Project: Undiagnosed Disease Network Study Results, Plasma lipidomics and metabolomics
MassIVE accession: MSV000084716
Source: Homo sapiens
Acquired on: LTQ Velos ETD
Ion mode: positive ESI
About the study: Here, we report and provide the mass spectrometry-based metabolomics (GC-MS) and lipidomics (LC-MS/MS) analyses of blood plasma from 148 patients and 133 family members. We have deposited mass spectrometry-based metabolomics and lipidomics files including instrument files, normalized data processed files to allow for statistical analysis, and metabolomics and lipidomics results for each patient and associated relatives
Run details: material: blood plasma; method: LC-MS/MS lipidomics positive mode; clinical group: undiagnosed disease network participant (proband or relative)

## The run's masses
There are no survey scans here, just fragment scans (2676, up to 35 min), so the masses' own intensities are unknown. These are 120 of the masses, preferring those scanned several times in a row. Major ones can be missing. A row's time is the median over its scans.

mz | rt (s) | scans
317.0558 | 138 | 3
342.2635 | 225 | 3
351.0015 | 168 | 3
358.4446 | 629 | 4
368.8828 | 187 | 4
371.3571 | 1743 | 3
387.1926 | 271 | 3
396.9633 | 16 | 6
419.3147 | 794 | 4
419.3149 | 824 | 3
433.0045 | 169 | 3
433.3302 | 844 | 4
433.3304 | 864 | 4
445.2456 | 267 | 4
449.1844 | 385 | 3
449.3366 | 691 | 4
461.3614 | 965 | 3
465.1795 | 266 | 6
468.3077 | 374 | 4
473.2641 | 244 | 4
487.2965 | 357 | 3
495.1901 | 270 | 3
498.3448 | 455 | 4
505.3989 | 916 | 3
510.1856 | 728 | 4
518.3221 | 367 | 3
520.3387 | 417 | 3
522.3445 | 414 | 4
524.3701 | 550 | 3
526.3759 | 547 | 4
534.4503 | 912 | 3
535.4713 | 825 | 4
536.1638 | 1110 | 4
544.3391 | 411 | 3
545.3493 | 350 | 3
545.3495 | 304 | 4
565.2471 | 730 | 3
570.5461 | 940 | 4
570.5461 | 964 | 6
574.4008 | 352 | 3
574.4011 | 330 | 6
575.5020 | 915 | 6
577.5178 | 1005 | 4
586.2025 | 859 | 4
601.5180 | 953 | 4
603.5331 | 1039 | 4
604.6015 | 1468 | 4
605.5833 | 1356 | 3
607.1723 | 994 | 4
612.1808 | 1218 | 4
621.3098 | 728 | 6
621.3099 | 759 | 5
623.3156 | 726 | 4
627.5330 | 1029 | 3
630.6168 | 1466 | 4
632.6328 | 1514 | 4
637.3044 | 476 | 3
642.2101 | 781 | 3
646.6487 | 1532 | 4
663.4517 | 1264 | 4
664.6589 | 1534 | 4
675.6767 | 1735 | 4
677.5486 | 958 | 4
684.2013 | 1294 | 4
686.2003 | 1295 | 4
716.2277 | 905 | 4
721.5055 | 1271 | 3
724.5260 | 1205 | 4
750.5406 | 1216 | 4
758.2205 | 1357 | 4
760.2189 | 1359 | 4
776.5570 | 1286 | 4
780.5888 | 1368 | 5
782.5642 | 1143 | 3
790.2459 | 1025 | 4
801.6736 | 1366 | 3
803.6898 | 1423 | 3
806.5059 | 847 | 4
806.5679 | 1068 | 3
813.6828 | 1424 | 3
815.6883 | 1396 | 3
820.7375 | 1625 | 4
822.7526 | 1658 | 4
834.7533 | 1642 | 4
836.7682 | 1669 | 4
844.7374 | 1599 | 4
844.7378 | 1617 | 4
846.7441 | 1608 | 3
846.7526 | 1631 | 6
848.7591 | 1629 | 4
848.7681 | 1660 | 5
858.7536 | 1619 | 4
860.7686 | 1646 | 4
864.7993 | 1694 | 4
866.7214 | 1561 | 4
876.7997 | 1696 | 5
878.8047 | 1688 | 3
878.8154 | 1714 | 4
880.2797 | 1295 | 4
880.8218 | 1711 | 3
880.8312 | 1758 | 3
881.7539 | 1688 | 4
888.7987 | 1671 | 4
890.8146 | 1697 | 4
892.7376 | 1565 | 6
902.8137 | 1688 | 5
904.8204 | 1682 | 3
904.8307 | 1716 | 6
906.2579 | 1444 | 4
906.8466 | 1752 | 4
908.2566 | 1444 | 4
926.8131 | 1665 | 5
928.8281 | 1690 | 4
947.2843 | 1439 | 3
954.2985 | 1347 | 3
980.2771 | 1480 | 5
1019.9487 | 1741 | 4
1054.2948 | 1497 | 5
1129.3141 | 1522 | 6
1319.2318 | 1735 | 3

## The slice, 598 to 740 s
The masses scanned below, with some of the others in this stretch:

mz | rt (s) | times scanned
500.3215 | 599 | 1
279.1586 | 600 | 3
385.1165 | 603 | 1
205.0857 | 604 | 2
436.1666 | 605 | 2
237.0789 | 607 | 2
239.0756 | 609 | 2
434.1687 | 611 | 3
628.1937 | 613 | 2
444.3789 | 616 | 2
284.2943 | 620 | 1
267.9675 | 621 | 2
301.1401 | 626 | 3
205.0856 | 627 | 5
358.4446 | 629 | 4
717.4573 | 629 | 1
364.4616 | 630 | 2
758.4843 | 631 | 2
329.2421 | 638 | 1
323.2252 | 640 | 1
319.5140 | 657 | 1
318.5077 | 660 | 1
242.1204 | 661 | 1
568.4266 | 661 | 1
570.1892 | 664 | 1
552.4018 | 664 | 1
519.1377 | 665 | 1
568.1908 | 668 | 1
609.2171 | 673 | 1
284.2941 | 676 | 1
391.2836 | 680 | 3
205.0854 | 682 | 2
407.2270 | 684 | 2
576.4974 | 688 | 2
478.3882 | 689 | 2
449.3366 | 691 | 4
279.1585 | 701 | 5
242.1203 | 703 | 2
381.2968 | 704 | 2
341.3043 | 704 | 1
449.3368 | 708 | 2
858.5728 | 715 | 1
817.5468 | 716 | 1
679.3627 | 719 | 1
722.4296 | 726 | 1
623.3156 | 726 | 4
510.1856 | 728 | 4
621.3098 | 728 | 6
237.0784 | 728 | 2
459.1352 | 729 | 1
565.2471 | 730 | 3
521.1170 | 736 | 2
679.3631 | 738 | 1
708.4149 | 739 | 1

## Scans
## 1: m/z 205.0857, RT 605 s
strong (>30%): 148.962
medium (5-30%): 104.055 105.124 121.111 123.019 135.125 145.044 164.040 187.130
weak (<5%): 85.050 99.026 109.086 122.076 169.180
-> Best ion formula, uncertain: C12H13O3+. This scan alone may not settle the call. Some main peaks are unassigned, so the spectrum may be mixed.

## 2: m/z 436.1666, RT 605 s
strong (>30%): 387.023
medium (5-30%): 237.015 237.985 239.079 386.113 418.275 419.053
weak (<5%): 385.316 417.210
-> Best ion formula, uncertain: C24H23FN3O4+. This scan alone may not settle the call. Some main peaks are unassigned, so the spectrum may be mixed.

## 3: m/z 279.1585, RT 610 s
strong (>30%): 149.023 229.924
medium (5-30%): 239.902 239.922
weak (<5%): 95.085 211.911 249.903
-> [M+H]+ of C16H22O4; a weak lead is Dibutyl phthalate, CCCCOC(=O)c1ccccc1C(=O)OCCCC or something close to it. Confidence 0.54.
Assigned peaks: m/z 149.023 C8H5O3+
Structure candidates for C16H22O4 [M+H]+, most likely first: Dibutyl phthalate, CCCCOC(=O)c1ccccc1C(=O)OCCCC: 35%; other: 65%

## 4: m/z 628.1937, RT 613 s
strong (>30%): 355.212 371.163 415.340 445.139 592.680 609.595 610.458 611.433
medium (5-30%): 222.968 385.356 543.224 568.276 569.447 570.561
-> Reads as siloxane background ion. This scan alone may not settle the call. Confidence 0.93.

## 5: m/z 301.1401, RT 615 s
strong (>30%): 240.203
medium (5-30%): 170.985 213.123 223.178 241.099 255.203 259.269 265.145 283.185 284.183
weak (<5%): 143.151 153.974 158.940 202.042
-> Best ion formula, uncertain: C16H22NaO4+. This scan alone may not settle the call. Some main peaks are unassigned, so the spectrum may be mixed.

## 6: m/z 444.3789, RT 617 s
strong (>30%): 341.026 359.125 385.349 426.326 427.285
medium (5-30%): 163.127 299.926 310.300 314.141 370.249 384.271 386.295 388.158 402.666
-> Reads as siloxane background ion. This scan alone may not settle the call. Confidence 0.93.

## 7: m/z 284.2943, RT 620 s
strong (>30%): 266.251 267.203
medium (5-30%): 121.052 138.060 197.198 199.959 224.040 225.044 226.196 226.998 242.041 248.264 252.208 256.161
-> Best ion formula, uncertain: C18H38NO+. Some main peaks are unassigned, so the spectrum may be mixed.

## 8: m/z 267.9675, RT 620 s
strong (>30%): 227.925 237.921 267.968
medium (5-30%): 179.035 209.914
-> Reads as inorganic or metal-containing ion. Confidence 0.80.

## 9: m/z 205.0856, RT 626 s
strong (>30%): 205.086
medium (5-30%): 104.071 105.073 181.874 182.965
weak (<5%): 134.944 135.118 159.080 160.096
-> Best ion formula, uncertain: C12H13O3+. This scan alone may not settle the call.

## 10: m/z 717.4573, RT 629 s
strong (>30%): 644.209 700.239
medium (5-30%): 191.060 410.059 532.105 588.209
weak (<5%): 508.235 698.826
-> Best ion formula, uncertain: C42H61N4O6+. This scan alone may not settle the call. Some main peaks are unassigned, so the spectrum may be mixed.

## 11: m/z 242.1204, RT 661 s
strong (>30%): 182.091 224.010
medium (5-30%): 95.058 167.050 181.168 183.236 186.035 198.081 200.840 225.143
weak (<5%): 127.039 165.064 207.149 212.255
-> Best ion formula, uncertain: C12H20NO2S+. This scan alone may not settle the call. Some main peaks are unassigned, so the spectrum may be mixed.

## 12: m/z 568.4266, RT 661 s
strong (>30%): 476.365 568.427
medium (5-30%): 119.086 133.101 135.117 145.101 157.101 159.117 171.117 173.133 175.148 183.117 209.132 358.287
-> Formula candidates: C36H59NO2P+ 0.55. The first would be C36H58NO2P as [M+H]+. Assuming C36H59NO2P+: assigned product ions: 476.365 C29H51NO2P+, 358.287 C20H41NO2P+.

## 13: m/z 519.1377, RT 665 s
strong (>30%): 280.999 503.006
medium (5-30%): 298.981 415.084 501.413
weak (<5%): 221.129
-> Reads as siloxane background ion. This scan alone may not settle the call. Confidence 0.93.

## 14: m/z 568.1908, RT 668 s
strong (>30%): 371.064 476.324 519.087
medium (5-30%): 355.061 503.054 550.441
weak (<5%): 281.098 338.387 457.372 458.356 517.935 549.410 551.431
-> Reads as siloxane background ion. This scan alone may not settle the call. Confidence 0.93.

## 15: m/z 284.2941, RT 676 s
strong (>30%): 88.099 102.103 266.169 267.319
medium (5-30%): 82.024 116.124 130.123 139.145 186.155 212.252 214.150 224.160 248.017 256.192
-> Best ion formula, uncertain: C18H38NO+. Some main peaks are unassigned, so the spectrum may be mixed.

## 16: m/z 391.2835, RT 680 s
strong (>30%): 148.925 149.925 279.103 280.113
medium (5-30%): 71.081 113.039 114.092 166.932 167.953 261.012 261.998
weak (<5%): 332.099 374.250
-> Best ion formula, uncertain: C24H39O4+. Some main peaks are unassigned, so the spectrum may be mixed.

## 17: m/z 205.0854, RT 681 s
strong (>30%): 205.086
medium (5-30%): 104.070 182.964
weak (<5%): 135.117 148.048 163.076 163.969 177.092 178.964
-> Composition C12H13O3+; not identified further. This scan alone may not settle the call.

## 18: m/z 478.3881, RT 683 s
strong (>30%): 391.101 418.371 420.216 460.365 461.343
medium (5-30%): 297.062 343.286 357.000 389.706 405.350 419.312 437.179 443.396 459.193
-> Best ion formula, uncertain: C29H52NO4+. This scan alone may not settle the call. Some main peaks are unassigned, so the spectrum may be mixed.

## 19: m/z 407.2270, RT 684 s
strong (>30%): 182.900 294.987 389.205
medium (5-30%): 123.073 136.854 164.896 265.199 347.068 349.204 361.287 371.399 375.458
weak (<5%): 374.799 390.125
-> Best ion formula, uncertain: C20H39O4S2+. This scan alone may not settle the call. Some main peaks are unassigned, so the spectrum may be mixed.

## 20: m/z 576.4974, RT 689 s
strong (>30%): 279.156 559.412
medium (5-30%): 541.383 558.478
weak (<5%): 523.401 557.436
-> Composition C36H66NO4+; not identified further. This scan alone may not settle the call. Some main peaks are unassigned, so the spectrum may be mixed.

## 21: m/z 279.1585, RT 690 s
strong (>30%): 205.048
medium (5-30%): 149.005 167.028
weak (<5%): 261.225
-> Best ion formula, uncertain: C16H23O4+. Some main peaks are unassigned, so the spectrum may be mixed.

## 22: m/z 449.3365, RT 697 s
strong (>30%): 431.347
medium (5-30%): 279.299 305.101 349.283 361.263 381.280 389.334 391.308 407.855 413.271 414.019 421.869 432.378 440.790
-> Best ion formula, uncertain: C26H45N2O4+. This scan alone may not settle the call. Some main peaks are unassigned, so the spectrum may be mixed.

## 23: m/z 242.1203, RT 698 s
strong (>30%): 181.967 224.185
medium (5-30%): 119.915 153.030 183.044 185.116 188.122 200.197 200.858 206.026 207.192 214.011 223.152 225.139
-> Best ion formula, uncertain: C12H20NO2S+. This scan alone may not settle the call. Some main peaks are unassigned, so the spectrum may be mixed.

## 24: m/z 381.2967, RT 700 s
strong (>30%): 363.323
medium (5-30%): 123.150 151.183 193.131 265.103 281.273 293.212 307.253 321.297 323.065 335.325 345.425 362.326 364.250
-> Best ion formula, uncertain: C21H42NaO4+. This scan alone may not settle the call. Some main peaks are unassigned, so the spectrum may be mixed.

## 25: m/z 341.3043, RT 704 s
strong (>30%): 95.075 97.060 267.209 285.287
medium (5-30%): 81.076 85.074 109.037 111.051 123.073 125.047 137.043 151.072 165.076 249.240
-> Best ion formula, uncertain: C21H41O3+. This scan alone may not settle the call. Some main peaks are unassigned, so the spectrum may be mixed.

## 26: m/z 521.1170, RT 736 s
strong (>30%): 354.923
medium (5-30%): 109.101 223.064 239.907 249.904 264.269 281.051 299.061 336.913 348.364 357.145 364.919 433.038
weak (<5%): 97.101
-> Reads as siloxane background ion. This scan alone may not settle the call. Confidence 0.93.

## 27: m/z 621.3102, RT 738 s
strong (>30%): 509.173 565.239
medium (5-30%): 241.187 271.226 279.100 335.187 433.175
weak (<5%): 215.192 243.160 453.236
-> Composition C33H51O7P2+; not identified further. This scan alone may not settle the call. Some main peaks are unassigned, so the spectrum may be mixed.

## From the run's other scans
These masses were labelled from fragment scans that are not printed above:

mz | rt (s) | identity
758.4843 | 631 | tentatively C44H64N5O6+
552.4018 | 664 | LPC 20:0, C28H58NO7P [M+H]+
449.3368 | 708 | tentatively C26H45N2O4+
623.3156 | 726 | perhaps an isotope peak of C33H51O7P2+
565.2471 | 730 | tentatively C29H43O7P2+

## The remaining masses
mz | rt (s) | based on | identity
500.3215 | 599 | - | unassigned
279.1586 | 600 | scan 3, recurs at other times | tentatively Dibutyl phthalate or an isomer, C16H22O4 [M+H]+, usually a lab contaminant (perhaps background, or a peak's tail)
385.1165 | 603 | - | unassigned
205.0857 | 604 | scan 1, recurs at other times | tentatively C12H13O3+ (the spectrum may be mixed) (perhaps background, or a peak's tail)
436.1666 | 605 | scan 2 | tentatively C24H23FN3O4+ (the spectrum may be mixed)
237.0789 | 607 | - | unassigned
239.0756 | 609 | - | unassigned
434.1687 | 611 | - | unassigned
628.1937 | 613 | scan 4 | probably a siloxane background ion
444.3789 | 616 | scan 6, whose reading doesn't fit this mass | unassigned
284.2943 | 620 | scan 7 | tentatively C18H38NO+ (the spectrum may be mixed)
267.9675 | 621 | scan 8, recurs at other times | probably an inorganic or metal-containing ion (perhaps background, or a peak's tail)
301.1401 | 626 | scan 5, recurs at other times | tentatively C16H22NaO4+ (the spectrum may be mixed) (perhaps background, or a peak's tail)
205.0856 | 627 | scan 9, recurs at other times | tentatively C12H13O3+ (perhaps background, or a peak's tail)
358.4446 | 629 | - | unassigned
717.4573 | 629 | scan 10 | tentatively C42H61N4O6+ (the spectrum may be mixed)
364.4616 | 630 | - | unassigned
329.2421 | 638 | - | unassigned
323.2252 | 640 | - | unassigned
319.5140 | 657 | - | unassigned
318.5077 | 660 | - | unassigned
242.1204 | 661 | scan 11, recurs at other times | tentatively C12H20NO2S+ (the spectrum may be mixed) (perhaps background, or a peak's tail)
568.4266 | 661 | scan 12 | unassigned
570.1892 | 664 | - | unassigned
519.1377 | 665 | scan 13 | probably a siloxane background ion
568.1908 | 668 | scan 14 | probably a siloxane background ion
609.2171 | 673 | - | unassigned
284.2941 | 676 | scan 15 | tentatively C18H38NO+ (the spectrum may be mixed)
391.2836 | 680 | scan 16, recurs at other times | tentatively C24H39O4+ (the spectrum may be mixed) (perhaps background, or a peak's tail)
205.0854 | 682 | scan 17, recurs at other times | probably C12H13O3+ (perhaps background, or a peak's tail)
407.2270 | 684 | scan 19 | tentatively C20H39O4S2+ (the spectrum may be mixed)
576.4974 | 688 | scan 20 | probably C36H66NO4+ (the spectrum may be mixed)
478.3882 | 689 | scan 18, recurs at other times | tentatively C29H52NO4+ (the spectrum may be mixed) (perhaps background, or a peak's tail)
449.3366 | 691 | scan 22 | tentatively C26H45N2O4+ (the spectrum may be mixed)
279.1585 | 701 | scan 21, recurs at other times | tentatively C16H23O4+ (the spectrum may be mixed) (perhaps background, or a peak's tail)
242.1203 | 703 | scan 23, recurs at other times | tentatively C12H20NO2S+ (the spectrum may be mixed) (perhaps background, or a peak's tail)
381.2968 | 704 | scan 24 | tentatively C21H42NaO4+ (the spectrum may be mixed)
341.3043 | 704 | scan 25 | tentatively C21H41O3+ (the spectrum may be mixed)
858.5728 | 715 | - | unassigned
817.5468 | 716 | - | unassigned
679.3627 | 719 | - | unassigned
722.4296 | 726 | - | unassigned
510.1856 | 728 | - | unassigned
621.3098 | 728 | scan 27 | probably C33H51O7P2+ (the spectrum may be mixed)
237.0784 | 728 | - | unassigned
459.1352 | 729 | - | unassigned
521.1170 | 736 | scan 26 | probably a siloxane background ion
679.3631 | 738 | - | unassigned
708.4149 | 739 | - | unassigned